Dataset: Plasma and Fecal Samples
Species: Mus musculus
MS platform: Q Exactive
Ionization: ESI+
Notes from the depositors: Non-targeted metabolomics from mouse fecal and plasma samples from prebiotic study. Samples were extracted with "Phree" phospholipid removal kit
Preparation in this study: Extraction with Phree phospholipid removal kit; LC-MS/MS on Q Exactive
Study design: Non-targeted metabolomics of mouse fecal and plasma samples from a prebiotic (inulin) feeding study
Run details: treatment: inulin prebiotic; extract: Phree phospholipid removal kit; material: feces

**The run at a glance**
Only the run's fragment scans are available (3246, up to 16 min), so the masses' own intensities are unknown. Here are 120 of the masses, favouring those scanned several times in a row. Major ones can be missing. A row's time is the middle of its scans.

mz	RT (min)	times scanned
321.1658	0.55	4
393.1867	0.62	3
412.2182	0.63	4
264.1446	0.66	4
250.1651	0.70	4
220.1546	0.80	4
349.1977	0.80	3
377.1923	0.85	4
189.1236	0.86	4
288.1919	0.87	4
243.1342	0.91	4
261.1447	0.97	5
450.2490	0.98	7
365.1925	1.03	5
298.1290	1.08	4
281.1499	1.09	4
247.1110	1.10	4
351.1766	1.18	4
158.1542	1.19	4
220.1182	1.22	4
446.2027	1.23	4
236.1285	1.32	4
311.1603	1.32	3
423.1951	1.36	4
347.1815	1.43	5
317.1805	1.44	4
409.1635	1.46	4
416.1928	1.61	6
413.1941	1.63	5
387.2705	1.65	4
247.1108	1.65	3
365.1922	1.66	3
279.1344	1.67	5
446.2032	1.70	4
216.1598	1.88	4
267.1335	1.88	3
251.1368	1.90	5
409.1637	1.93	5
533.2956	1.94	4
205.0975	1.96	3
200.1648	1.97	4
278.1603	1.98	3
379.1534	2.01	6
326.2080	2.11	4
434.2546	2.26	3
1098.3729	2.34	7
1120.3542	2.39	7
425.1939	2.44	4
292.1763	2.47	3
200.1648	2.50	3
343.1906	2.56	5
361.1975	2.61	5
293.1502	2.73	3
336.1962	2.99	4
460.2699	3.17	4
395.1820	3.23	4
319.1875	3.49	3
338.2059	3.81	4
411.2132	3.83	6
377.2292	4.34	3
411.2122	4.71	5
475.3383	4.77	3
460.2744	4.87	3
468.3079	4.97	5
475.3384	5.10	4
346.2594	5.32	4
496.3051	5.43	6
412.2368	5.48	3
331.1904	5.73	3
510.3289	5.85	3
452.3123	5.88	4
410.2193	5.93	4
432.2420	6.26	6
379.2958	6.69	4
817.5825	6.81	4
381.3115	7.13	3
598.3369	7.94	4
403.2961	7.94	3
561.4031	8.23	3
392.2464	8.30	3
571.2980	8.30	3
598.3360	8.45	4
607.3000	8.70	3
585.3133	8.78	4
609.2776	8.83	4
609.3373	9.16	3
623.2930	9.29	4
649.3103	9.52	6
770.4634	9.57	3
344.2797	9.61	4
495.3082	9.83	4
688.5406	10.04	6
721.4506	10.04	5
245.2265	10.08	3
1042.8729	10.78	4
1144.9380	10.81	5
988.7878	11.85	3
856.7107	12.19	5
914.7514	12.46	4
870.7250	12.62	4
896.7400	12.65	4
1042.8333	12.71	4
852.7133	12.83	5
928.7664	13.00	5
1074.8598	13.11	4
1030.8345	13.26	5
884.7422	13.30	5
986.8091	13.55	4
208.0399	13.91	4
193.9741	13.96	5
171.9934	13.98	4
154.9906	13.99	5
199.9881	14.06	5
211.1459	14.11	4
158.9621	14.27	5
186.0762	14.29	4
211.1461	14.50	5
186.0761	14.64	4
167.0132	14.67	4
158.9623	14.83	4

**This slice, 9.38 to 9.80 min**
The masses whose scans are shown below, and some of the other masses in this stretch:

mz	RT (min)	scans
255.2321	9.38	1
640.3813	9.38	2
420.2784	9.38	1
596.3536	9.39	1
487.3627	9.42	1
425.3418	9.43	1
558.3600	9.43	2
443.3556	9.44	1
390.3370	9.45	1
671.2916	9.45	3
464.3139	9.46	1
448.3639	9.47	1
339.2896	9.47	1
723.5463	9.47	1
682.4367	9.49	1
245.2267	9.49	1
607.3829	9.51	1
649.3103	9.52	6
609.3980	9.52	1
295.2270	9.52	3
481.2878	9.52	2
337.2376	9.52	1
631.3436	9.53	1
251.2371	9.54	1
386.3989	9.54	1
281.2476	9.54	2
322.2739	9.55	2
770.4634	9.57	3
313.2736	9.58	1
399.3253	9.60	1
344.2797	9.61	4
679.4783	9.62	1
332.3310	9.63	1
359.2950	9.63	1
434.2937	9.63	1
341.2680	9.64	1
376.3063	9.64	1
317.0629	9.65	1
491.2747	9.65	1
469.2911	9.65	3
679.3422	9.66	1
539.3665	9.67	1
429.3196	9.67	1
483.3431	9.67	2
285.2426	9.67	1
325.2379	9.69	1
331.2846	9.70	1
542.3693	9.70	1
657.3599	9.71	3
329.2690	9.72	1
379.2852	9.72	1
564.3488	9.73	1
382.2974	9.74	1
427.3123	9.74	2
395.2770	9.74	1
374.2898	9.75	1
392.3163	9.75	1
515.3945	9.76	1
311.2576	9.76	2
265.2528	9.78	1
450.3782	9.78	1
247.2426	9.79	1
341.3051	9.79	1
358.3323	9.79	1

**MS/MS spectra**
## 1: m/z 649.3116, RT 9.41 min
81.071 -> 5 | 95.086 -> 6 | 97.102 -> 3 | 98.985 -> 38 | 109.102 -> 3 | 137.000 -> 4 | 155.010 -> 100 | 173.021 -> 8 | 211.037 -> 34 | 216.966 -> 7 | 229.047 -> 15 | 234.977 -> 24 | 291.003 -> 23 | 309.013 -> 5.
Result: Best ion formula, uncertain: C27H55O13P2+. Likely class: Glycerophospholipids.
Assigned peaks: 81.071 C6H9+ | 95.086 C7H11+ | 98.985 H4O4P+ | 137.000 C3H6O4P+ | 155.010 C3H8O5P+ | 173.021 C3H10O6P+ | 211.037 C6H12O6P+ | 216.966 C3H7O7P2+ | 229.047 C6H14O7P+ | 234.977 C3H9O8P2+ | 291.003 C6H13O9P2+ | 309.013 C6H15O10P2+

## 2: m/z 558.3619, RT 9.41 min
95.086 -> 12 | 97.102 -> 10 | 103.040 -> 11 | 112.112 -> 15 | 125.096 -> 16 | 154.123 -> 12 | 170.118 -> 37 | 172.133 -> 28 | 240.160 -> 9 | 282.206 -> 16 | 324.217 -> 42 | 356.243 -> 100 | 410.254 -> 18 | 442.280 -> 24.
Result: Fragments with one fitting formula: 154.123 C9H16NO+, 125.096 C8H13O+, 112.112 C7H14N+, 103.040 C4H7O3+, 97.102 C7H13+, 95.086 C7H11+. Tentative formulas, best first: C29H52NO9+ 0.22.

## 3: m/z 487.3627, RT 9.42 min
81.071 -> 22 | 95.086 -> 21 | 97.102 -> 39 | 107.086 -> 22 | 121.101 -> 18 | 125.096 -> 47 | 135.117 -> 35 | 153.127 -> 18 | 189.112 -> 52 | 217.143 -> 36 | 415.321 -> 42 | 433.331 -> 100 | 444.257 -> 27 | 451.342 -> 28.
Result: C27H51O7+; most likely C27H50O7 as [M+H]+. No structure assigned. Likely class: Fatty Acyls.
Assigned peaks: 81.071 C6H9+ | 95.086 C7H11+ | 97.102 C7H13+ | 107.086 C8H11+ | 121.101 C9H13+ | 125.096 C8H13O+ | 135.117 C10H15+ | 153.127 C10H17O+ | 189.112 C9H17O4+ | 217.143 C11H21O4+ | 415.321 C27H43O3+ | 433.331 C27H45O4+ loss of 3 H2O | 451.342 C27H47O5+ loss of 2 H2O

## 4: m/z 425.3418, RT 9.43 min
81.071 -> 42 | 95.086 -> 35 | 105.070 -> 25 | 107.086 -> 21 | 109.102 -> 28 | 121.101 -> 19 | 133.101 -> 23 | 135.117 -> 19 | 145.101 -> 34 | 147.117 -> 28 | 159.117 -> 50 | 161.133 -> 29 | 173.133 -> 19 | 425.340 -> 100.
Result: Formula only (level 4): ion C29H45O2+; adduct uncertain.
Assigned peaks: 81.071 C6H9+ | 95.086 C7H11+ | 105.070 C8H9+ | 107.086 C8H11+ | 109.102 C8H13+ | 121.101 C9H13+ | 133.101 C10H13+ | 135.117 C10H15+ | 145.101 C11H13+ | 147.117 C11H15+ | 159.117 C12H15+ | 161.133 C12H17+ | 173.133 C13H17+ | 425.340 C29H45O2+ (precursor)

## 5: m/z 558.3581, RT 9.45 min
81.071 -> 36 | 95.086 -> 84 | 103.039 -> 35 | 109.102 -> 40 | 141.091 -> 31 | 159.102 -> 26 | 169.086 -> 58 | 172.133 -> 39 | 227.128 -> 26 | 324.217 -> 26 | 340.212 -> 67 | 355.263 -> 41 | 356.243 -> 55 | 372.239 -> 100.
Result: Fragments with one fitting formula: 141.091 C8H13O2+, 109.102 C8H13+, 103.039 C4H7O3+, 95.086 C7H11+, 81.071 C6H9+. Tentative formulas, best first: C29H53NO7P+ 0.09.

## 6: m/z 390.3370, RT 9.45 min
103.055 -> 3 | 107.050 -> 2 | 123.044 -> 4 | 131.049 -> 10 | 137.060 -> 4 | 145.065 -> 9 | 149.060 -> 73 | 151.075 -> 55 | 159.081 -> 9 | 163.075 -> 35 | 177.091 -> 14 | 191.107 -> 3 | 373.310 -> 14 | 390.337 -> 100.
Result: Composition C25H44NO2+; not identified further. Likely class: Carboxylic acids and derivatives.
Assigned peaks: 123.044 C7H7O2+ | 131.049 C9H7O+ | 137.060 C8H9O2+ | 145.065 C10H9O+ | 149.060 C9H9O2+ | 151.075 C9H11O2+ | 159.081 C11H11O+ | 163.075 C10H11O2+ | 177.091 C11H13O2+ | 191.107 C12H15O2+ | 373.310 C25H41O2+ loss of NH3 | 390.337 C25H44NO2+ (precursor)

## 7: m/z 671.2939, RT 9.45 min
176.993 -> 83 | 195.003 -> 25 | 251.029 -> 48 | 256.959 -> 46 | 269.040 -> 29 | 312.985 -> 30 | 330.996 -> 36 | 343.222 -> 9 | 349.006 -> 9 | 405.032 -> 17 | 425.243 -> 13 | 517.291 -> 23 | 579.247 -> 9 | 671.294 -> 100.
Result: C27H54NaO13P2+; most likely C27H54O13P2 as [M+Na]+. No structure assigned. Likely class: Glycerophospholipids.
Assigned peaks: 176.993 C3H7NaO5P+ | 195.003 C3H9NaO6P+ | 251.029 C6H13NaO7P+ | 256.959 C3H8NaO8P2+ | 312.985 C6H12NaO9P2+ | 405.032 C9H20NaO12P2+ | 425.243 C21H39NaO5P+ | 517.291 C24H47NaO8P+ | 579.247 C24H46NaO10P2+ loss of C3H8O3 | 671.294 C27H54NaO13P2+ (precursor)

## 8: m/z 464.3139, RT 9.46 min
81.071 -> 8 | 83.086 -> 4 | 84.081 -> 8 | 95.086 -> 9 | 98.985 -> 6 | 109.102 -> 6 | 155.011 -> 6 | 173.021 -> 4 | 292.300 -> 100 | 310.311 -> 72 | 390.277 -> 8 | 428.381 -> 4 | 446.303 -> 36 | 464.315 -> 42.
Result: C23H47NO6P+; most likely C23H46NO6P as [M+H]+. No structure assigned. Likely class: Glycerophospholipids.
Structure candidates for C23H46NO6P [M+H]+, most likely first: CCCCCC=CCC=CCCCCCCCCNCCOP(=O)(O)OCC(O)CO (in silico) (0.13) | something else (0.87)
Assigned peaks: 81.071 C6H9+ | 83.086 C6H11+ | 84.081 C5H10N+ | 95.086 C7H11+ | 98.985 H4O4P+ | 109.102 C8H13+ | 155.011 C3H8O5P+ | 173.021 C3H10O6P+ | 292.300 C20H38N+ | 310.311 C20H40NO+ | 390.277 C20H41NO4P+ loss of C3H6O2 | 446.303 C23H45NO5P+ loss of H2O | 464.315 C23H47NO6P+ (precursor)

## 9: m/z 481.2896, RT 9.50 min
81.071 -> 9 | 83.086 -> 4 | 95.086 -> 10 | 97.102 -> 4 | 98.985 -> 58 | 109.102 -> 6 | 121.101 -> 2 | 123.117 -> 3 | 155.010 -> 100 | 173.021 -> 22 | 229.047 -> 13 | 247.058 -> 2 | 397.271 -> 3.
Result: A weak lead: LPG O-17:2, C23H45O8P, [M+H]+.
Assigned peaks: 81.071 C6H9+ | 83.086 C6H11+ | 95.086 C7H11+ | 97.102 C7H13+ | 98.985 H4O4P+ | 109.102 C8H13+ | 155.010 C3H8O5P+ | 173.021 C3H10O6P+ | 229.047 C6H14O7P+

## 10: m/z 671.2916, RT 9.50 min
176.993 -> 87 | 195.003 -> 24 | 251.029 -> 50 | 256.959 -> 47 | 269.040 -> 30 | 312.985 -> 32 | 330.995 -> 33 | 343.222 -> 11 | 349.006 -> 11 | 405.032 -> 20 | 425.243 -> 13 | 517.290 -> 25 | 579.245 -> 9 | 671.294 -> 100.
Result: C27H54NaO13P2+; most likely C27H54O13P2 as [M+Na]+. No structure assigned. Likely class: Glycerophospholipids.
Assigned peaks: 176.993 C3H7NaO5P+ | 195.003 C3H9NaO6P+ | 251.029 C6H13NaO7P+ | 256.959 C3H8NaO8P2+ | 312.985 C6H12NaO9P2+ | 405.032 C9H20NaO12P2+ | 425.243 C21H39NaO5P+ | 517.290 C24H47NaO8P+ | 579.245 C24H46NaO10P2+ loss of C3H8O3 | 671.294 C27H54NaO13P2+ (precursor)

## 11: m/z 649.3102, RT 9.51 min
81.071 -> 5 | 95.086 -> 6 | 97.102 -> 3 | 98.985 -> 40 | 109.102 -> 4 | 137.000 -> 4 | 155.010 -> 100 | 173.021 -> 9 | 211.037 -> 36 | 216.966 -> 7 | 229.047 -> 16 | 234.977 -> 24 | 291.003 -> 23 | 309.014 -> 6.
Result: Comes out with scan 7, and together they fit one molecule, C27H54O13P2, as [M+Na]+ there and [M+H]+ here. That would make the ion C27H55O13P2+.
Assigned peaks: 81.071 C6H9+ | 95.086 C7H11+ | 98.985 H4O4P+ | 137.000 C3H6O4P+ | 155.010 C3H8O5P+ | 173.021 C3H10O6P+ | 211.037 C6H12O6P+ | 216.966 C3H7O7P2+ | 229.047 C6H14O7P+ | 234.977 C3H9O8P2+ | 291.003 C6H13O9P2+ | 309.014 C6H15O10P2+

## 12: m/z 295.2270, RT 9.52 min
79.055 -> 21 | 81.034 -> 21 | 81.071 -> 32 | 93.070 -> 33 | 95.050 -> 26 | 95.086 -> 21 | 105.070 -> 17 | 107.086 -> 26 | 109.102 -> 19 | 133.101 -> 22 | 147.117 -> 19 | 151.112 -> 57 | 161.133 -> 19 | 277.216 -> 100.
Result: C18H31O3+; most likely C18H30O3 as [M+H]+. No structure assigned. Likely class: Fatty Acyls.
Assigned peaks: 79.055 C6H7+ | 81.034 C5H5O+ | 81.071 C6H9+ | 93.070 C7H9+ | 95.050 C6H7O+ | 95.086 C7H11+ | 105.070 C8H9+ | 107.086 C8H11+ | 109.102 C8H13+ | 133.101 C10H13+ | 147.117 C11H15+ | 151.112 C10H15O+ | 161.133 C12H17+ | 277.216 C18H29O2+ loss of H2O

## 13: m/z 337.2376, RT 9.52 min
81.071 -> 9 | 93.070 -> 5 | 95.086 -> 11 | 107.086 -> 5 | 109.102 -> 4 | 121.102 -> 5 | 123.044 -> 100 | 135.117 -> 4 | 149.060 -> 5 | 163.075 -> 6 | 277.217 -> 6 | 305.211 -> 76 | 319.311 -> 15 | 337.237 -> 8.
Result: Composition C20H33O4+; not identified further.
Assigned peaks: 81.071 C6H9+ | 93.070 C7H9+ | 95.086 C7H11+ | 107.086 C8H11+ | 109.102 C8H13+ | 121.102 C9H13+ | 123.044 C7H7O2+ | 135.117 C10H15+ | 149.060 C9H9O2+ | 163.075 C10H11O2+ | 277.217 C18H29O2+ loss of C2H4O2 | 305.211 C19H29O3+ loss of CH4O | 337.237 C20H33O4+ (precursor)

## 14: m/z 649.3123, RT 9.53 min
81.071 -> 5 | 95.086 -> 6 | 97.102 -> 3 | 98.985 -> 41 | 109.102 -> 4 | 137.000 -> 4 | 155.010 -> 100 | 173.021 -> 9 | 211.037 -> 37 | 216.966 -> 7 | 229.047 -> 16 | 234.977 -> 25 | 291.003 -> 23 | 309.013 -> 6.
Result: Appears at about the same time as scan 7, and the two masses fit one molecule, C27H54O13P2, as [M+Na]+ there and [M+H]+ here. So this ion is probably C27H55O13P2+.
Assigned peaks: 81.071 C6H9+ | 95.086 C7H11+ | 98.985 H4O4P+ | 137.000 C3H6O4P+ | 155.010 C3H8O5P+ | 173.021 C3H10O6P+ | 211.037 C6H12O6P+ | 216.966 C3H7O7P2+ | 229.047 C6H14O7P+ | 234.977 C3H9O8P2+ | 291.003 C6H13O9P2+ | 309.013 C6H15O10P2+

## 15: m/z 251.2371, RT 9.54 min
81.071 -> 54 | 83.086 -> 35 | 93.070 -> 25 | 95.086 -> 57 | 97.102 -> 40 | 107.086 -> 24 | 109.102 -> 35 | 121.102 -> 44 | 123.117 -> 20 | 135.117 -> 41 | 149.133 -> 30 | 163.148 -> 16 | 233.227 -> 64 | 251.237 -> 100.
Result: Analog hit: FA 14:1 | [M+H-H2O]+ | delta +42.0470 | +C3H6. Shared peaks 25, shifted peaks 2. Ion formula C17H31O+. Probably C3H6 more (longer chain); the site is not known. Treat the relationship as a lead only.
Assigned peaks: 81.071 C6H9+ | 83.086 C6H11+ | 93.070 C7H9+ | 95.086 C7H11+ | 97.102 C7H13+ | 107.086 C8H11+ | 109.102 C8H13+ | 121.102 C9H13+ | 123.117 C9H15+ | 135.117 C10H15+ | 149.133 C11H17+ | 163.148 C12H19+ loss of C5H12O | 233.227 C17H29+ loss of H2O | 251.237 C17H31O+ (precursor)

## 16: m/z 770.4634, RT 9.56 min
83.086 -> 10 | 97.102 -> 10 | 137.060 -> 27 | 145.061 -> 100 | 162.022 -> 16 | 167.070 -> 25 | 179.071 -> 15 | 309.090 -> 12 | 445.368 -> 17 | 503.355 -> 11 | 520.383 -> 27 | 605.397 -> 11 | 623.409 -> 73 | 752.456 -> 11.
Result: Neutral losses: H2O to 752.456. Fragments with one fitting formula: 145.061 C5H9N2O3+, 97.102 C7H13+, 83.086 C6H11+.

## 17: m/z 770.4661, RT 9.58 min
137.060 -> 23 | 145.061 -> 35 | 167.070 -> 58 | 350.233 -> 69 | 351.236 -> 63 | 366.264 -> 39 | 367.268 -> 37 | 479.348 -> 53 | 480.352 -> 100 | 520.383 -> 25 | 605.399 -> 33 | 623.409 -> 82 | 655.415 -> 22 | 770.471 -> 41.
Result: Fragments with one fitting formula: 145.061 C5H9N2O3+.

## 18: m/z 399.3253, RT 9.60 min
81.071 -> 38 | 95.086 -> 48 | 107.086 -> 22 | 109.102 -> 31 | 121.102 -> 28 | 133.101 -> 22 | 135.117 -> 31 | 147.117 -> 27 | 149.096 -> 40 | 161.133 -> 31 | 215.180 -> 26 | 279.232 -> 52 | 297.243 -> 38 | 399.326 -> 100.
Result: Composition C27H43O2+; not identified further.
Structure candidates, most likely first: 3-hydroxy-5-cholestenoic acid, CC(CCCC(C)C1CCC2C3CC=C4CC(O)CCC4(C)C3CCC12C)C(=O)O as [M+H-H2O]+ (0.16) | 7alpha,27-dihydroxycholestenone, C=C(CCCC(C)C1CCC2C3C(O)CC4CCCCC4(C)C3CCC12C)C(=O)O as [M+H-H2O]+ (0.09) | 3beta,7beta-Dihydroxy-5beta-cholestan-26-oic acid, CC(CCCC(C)C1CCC2C3C(O)CC4CC(O)CCC4(C)C3CCC12C)C(=O)O as [M+H-2H2O]+ (0.07) | Bile acid, CCC1C(O)C2C3CCC(C(C)CC(C)C(=O)O)C3(C)CCC2C2(C)CCC(O)CC12 as [M+H-2H2O]+ (0.05) | something else (0.63)
Assigned peaks: 81.071 C6H9+ | 95.086 C7H11+ | 107.086 C8H11+ | 109.102 C8H13+ | 121.102 C9H13+ | 133.101 C10H13+ | 135.117 C10H15+ | 147.117 C11H15+ | 149.096 C10H13O+ | 161.133 C12H17+ | 215.180 C16H23+ | 279.232 C18H31O2+ | 399.326 C27H43O2+ (precursor)

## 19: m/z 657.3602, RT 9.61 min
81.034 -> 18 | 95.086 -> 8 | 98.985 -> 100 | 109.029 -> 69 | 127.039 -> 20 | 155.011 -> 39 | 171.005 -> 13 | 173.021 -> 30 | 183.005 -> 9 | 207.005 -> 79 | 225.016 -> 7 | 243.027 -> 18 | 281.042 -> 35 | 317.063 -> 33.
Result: Fragments with one fitting formula: 127.039 C6H7O3+, 109.029 C6H5O2+, 95.086 C7H11+, 81.034 C5H5O+. Tentative formulas, best first: C35H54NaO10+ 0.19.

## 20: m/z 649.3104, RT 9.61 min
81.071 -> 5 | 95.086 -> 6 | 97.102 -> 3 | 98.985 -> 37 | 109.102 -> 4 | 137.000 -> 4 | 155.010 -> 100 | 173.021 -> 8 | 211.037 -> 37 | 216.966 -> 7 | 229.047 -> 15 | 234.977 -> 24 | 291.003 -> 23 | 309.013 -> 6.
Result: Elutes with scan 7, and the two masses fit one molecule, C27H54O13P2, as [M+Na]+ there and [M+H]+ here. That would make the ion C27H55O13P2+.
Assigned peaks: 81.071 C6H9+ | 95.086 C7H11+ | 98.985 H4O4P+ | 109.102 C8H13+ | 155.010 C3H8O5P+ | 173.021 C3H10O6P+ | 211.037 C6H12O6P+ | 216.966 C3H7O7P2+ | 229.047 C6H14O7P+ | 234.977 C3H9O8P2+ | 291.003 C6H13O9P2+ | 309.013 C6H15O10P2+

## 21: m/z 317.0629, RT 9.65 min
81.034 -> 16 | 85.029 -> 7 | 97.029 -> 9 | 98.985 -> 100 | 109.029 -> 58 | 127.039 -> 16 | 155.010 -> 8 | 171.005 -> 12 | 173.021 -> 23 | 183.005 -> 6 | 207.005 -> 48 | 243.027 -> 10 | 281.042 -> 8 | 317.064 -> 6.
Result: Composition C9H18O10P+; not identified further.
Assigned peaks: 81.034 C5H5O+ | 85.029 C4H5O2+ | 97.029 C5H5O2+ | 98.985 H4O4P+ | 109.029 C6H5O2+ | 127.039 C6H7O3+ | 155.010 C3H8O5P+ | 171.005 C3H8O6P+ | 173.021 C3H10O6P+ | 183.005 C4H8O6P+ | 207.005 C6H8O6P+ | 243.027 C6H12O8P+ loss of C3H6O2 | 281.042 C9H14O8P+ loss of 2 H2O | 317.064 C9H18O10P+ (precursor)

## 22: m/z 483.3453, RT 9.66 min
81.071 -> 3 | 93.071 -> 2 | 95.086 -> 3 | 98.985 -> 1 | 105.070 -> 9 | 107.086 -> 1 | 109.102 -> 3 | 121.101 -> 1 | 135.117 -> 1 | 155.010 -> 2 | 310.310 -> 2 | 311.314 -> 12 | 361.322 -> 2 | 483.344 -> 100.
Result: Best ion formula, uncertain: C29H48NaO4+. This ion alone may not settle the call.
Assigned peaks: 81.071 C6H9+ | 93.071 C7H9+ | 95.086 C7H11+ | 105.070 C8H9+ | 107.086 C8H11+ | 109.102 C8H13+ | 121.101 C9H13+ | 135.117 C10H15+ | 483.344 C29H48NaO4+ (precursor)

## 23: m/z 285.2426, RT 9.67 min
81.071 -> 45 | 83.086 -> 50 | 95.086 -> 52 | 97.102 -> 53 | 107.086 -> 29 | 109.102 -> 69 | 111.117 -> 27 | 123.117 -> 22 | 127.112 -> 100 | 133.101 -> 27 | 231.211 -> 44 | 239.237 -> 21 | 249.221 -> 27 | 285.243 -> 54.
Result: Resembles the [M+H]+ spectrum of 16-hydroxypalmitic acid (O=C(O)CCCCCCCCCCCCCCCO, m/z 273.2424); the precursor differs by +C. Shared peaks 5, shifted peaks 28. Likely C17H32O3, observed as [M+H]+. Treat the relationship as a lead only.
Assigned peaks: 81.071 C6H9+ | 83.086 C6H11+ | 95.086 C7H11+ | 97.102 C7H13+ | 107.086 C8H11+ | 109.102 C8H13+ | 111.117 C8H15+ | 123.117 C9H15+ | 133.101 C10H13+ | 231.211 C17H27+ loss of 3 H2O | 249.221 C17H29O+ loss of 2 H2O | 285.243 C17H33O3+ (precursor)

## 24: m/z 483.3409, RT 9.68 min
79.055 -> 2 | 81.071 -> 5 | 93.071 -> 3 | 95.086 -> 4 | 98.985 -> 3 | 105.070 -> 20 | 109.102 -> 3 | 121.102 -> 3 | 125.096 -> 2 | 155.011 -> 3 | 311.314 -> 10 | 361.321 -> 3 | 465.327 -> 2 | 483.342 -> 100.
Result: Fragments with one fitting formula: 125.096 C8H13O+, 121.102 C9H13+, 109.102 C8H13+, 105.070 C8H9+, 95.086 C7H11+, 93.071 C7H9+, 81.071 C6H9+, 79.055 C6H7+.

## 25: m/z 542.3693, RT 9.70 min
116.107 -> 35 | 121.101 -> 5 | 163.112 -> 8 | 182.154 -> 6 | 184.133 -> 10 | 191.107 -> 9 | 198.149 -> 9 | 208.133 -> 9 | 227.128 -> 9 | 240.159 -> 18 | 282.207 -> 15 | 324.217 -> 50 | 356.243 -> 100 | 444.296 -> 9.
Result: Ion C29H52NO8+; neutral C29H51NO8, RDBE 5; structure open.
Assigned peaks: 116.107 C6H14NO+ | 121.101 C9H13+ | 163.112 C11H15O+ | 182.154 C11H20NO+ | 184.133 C10H18NO2+ | 191.107 C12H15O2+ | 198.149 C11H20NO2+ | 208.133 C12H18NO2+ | 227.128 C12H19O4+ | 240.159 C13H22NO3+ | 282.207 C16H28NO3+ | 324.217 C18H30NO4+ | 356.243 C19H34NO5+ | 444.296 C23H42NO7+ loss of C6H10O

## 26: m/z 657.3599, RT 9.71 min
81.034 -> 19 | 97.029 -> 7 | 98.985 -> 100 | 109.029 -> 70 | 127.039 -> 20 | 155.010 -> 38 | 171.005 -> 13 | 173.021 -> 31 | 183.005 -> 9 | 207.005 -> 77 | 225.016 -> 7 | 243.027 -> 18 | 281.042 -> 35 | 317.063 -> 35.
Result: Fragments with one fitting formula: 127.039 C6H7O3+, 109.029 C6H5O2+, 97.029 C5H5O2+, 81.034 C5H5O+. Tentative formulas, best first: C35H54NaO10+ 0.17.

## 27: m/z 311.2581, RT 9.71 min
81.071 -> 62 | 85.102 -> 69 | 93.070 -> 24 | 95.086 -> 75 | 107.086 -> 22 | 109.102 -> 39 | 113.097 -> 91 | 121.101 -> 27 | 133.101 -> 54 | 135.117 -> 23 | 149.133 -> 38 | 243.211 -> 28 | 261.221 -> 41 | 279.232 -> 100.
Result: A weak lead: FA 18:2;O methyl ester, C19H34O3, [M+H]+.
Assigned peaks: 81.071 C6H9+ | 85.102 C6H13+ | 93.070 C7H9+ | 95.086 C7H11+ | 107.086 C8H11+ | 109.102 C8H13+ | 113.097 C7H13O+ | 121.101 C9H13+ | 133.101 C10H13+ | 135.117 C10H15+ | 149.133 C11H17+ | 243.211 C18H27+ | 261.221 C18H29O+ | 279.232 C18H31O2+ loss of CH4O

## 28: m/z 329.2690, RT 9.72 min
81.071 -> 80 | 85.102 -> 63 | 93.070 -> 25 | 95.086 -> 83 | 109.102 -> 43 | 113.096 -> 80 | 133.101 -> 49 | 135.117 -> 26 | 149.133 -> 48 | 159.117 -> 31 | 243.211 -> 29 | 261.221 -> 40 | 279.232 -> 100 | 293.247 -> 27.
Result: A weak lead: FA 18:1;O2 methyl ester, C19H36O4, [M+H]+.
Assigned peaks: 81.071 C6H9+ | 85.102 C6H13+ | 93.070 C7H9+ | 95.086 C7H11+ | 109.102 C8H13+ | 113.096 C7H13O+ | 133.101 C10H13+ | 135.117 C10H15+ | 149.133 C11H17+ | 159.117 C12H15+ | 243.211 C18H27+ | 261.221 C18H29O+ | 279.232 C18H31O2+ | 293.247 C19H33O2+ loss of 2 H2O

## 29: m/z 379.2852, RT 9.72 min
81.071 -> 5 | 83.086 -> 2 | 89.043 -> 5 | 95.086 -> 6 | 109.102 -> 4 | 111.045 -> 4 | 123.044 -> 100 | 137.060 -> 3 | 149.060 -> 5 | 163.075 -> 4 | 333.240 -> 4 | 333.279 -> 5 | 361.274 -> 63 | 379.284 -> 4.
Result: Composition C23H39O4+; not identified further.
Assigned peaks: 81.071 C6H9+ | 95.086 C7H11+ | 111.045 C6H7O2+ | 123.044 C7H7O2+ | 149.060 C9H9O2+ | 163.075 C10H11O2+ | 333.279 C22H37O2+ loss of CH2O2 | 361.274 C23H37O3+ loss of H2O | 379.284 C23H39O4+ (precursor)

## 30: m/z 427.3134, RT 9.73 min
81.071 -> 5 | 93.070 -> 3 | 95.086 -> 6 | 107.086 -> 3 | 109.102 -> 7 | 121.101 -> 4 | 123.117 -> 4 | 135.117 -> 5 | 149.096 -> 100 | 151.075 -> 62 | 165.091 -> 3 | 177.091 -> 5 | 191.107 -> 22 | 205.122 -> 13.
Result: Fragments with one fitting formula: 135.117 C10H15+, 109.102 C8H13+, 95.086 C7H11+.

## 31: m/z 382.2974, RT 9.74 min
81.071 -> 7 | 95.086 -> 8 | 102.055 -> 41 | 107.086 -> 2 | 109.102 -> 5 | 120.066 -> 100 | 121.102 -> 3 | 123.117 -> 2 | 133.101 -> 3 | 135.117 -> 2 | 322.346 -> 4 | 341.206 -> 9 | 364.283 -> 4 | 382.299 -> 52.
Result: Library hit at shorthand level: FA 18:2 amide of threonine | C22H39NO4 | [M+H]+. Belongs to N-acyl amide.
Assigned peaks: 81.071 C6H9+ | 95.086 C7H11+ | 102.055 C4H8NO2+ | 107.086 C8H11+ | 109.102 C8H13+ | 120.066 C4H10NO3+ | 121.102 C9H13+ | 123.117 C9H15+ | 133.101 C10H13+ | 135.117 C10H15+ | 382.299 C22H40NO4+ (precursor)

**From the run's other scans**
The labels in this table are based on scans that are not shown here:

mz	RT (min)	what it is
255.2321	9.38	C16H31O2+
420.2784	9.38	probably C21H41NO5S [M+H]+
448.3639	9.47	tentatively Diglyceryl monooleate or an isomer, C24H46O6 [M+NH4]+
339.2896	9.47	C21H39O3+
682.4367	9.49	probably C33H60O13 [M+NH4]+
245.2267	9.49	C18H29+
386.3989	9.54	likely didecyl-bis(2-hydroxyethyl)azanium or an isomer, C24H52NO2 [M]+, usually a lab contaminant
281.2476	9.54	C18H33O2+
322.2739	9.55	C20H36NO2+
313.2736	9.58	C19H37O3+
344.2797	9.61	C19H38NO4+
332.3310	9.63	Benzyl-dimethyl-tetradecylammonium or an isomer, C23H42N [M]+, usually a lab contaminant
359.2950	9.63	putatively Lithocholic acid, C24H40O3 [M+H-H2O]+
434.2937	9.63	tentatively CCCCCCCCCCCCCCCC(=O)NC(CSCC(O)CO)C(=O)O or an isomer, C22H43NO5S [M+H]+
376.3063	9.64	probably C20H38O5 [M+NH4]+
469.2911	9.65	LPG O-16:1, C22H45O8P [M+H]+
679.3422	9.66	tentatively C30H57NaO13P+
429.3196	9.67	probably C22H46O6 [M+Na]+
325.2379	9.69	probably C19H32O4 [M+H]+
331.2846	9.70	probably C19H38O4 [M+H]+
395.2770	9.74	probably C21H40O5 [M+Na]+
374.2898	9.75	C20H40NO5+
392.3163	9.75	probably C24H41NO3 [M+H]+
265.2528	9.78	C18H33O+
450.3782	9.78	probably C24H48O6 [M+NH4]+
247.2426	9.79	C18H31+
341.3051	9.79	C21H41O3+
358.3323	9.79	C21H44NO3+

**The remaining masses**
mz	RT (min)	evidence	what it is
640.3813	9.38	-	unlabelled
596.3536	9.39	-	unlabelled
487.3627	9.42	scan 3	probably C27H50O7 [M+H]+
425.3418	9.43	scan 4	C29H45O2+
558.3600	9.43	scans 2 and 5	unlabelled
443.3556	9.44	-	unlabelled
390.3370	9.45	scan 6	C25H44NO2+
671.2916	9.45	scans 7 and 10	probably C27H54O13P2 [M+Na]+
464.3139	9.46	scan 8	probably C23H46NO6P [M+H]+
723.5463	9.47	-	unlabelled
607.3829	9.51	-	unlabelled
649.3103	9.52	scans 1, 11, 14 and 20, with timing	probably [M+H]+ of the molecule that gives 671.2916 (C27H54O13P2)
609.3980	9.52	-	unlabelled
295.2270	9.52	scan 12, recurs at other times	probably C18H30O3 [M+H]+ (perhaps background, or a peak's tail)
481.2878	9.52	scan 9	tentatively LPG O-17:2, C23H45O8P [M+H]+
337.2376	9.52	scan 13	C20H33O4+
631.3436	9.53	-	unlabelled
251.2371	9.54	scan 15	C17H31O+
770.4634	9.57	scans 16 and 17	unlabelled
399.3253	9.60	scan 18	C27H43O2+
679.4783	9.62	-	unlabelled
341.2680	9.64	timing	probably [M+H-H2O]+ of the molecule that gives 376.3063 (C20H38O5)
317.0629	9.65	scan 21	C9H18O10P+
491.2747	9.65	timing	probably [M+Na]+ of the molecule that gives 469.2911 (LPG O-16:1)
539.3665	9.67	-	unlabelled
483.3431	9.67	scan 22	tentatively C29H48NaO4+
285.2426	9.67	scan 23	probably C17H32O3 [M+H]+
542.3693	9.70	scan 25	C29H52NO8+
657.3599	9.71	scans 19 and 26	unlabelled
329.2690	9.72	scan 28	tentatively FA 18:1;O2 methyl ester, C19H36O4 [M+H]+
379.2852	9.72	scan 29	C23H39O4+
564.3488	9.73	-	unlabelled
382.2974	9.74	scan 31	putatively FA 18:2 amide of threonine, C22H39NO4 [M+H]+
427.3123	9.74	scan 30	unlabelled
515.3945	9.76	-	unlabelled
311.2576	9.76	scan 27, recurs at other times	tentatively FA 18:2;O methyl ester, C19H34O3 [M+H]+ (perhaps background, or a peak's tail)

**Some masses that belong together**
- At 9.45 min, 2 masses probably come from one molecule, C27H54O13P2: 671.2916 [M+Na]+ and 649.3103 [M+H]+.
- At 9.64 min, 2 masses probably come from one molecule, C20H38O5: 376.3063 [M+NH4]+ and 341.2680 [M+H-H2O]+.
- At 9.65 min, 2 masses probably come from one molecule, LPG O-16:1 (C22H45O8P): 469.2911 [M+H]+ and 491.2747 [M+Na]+.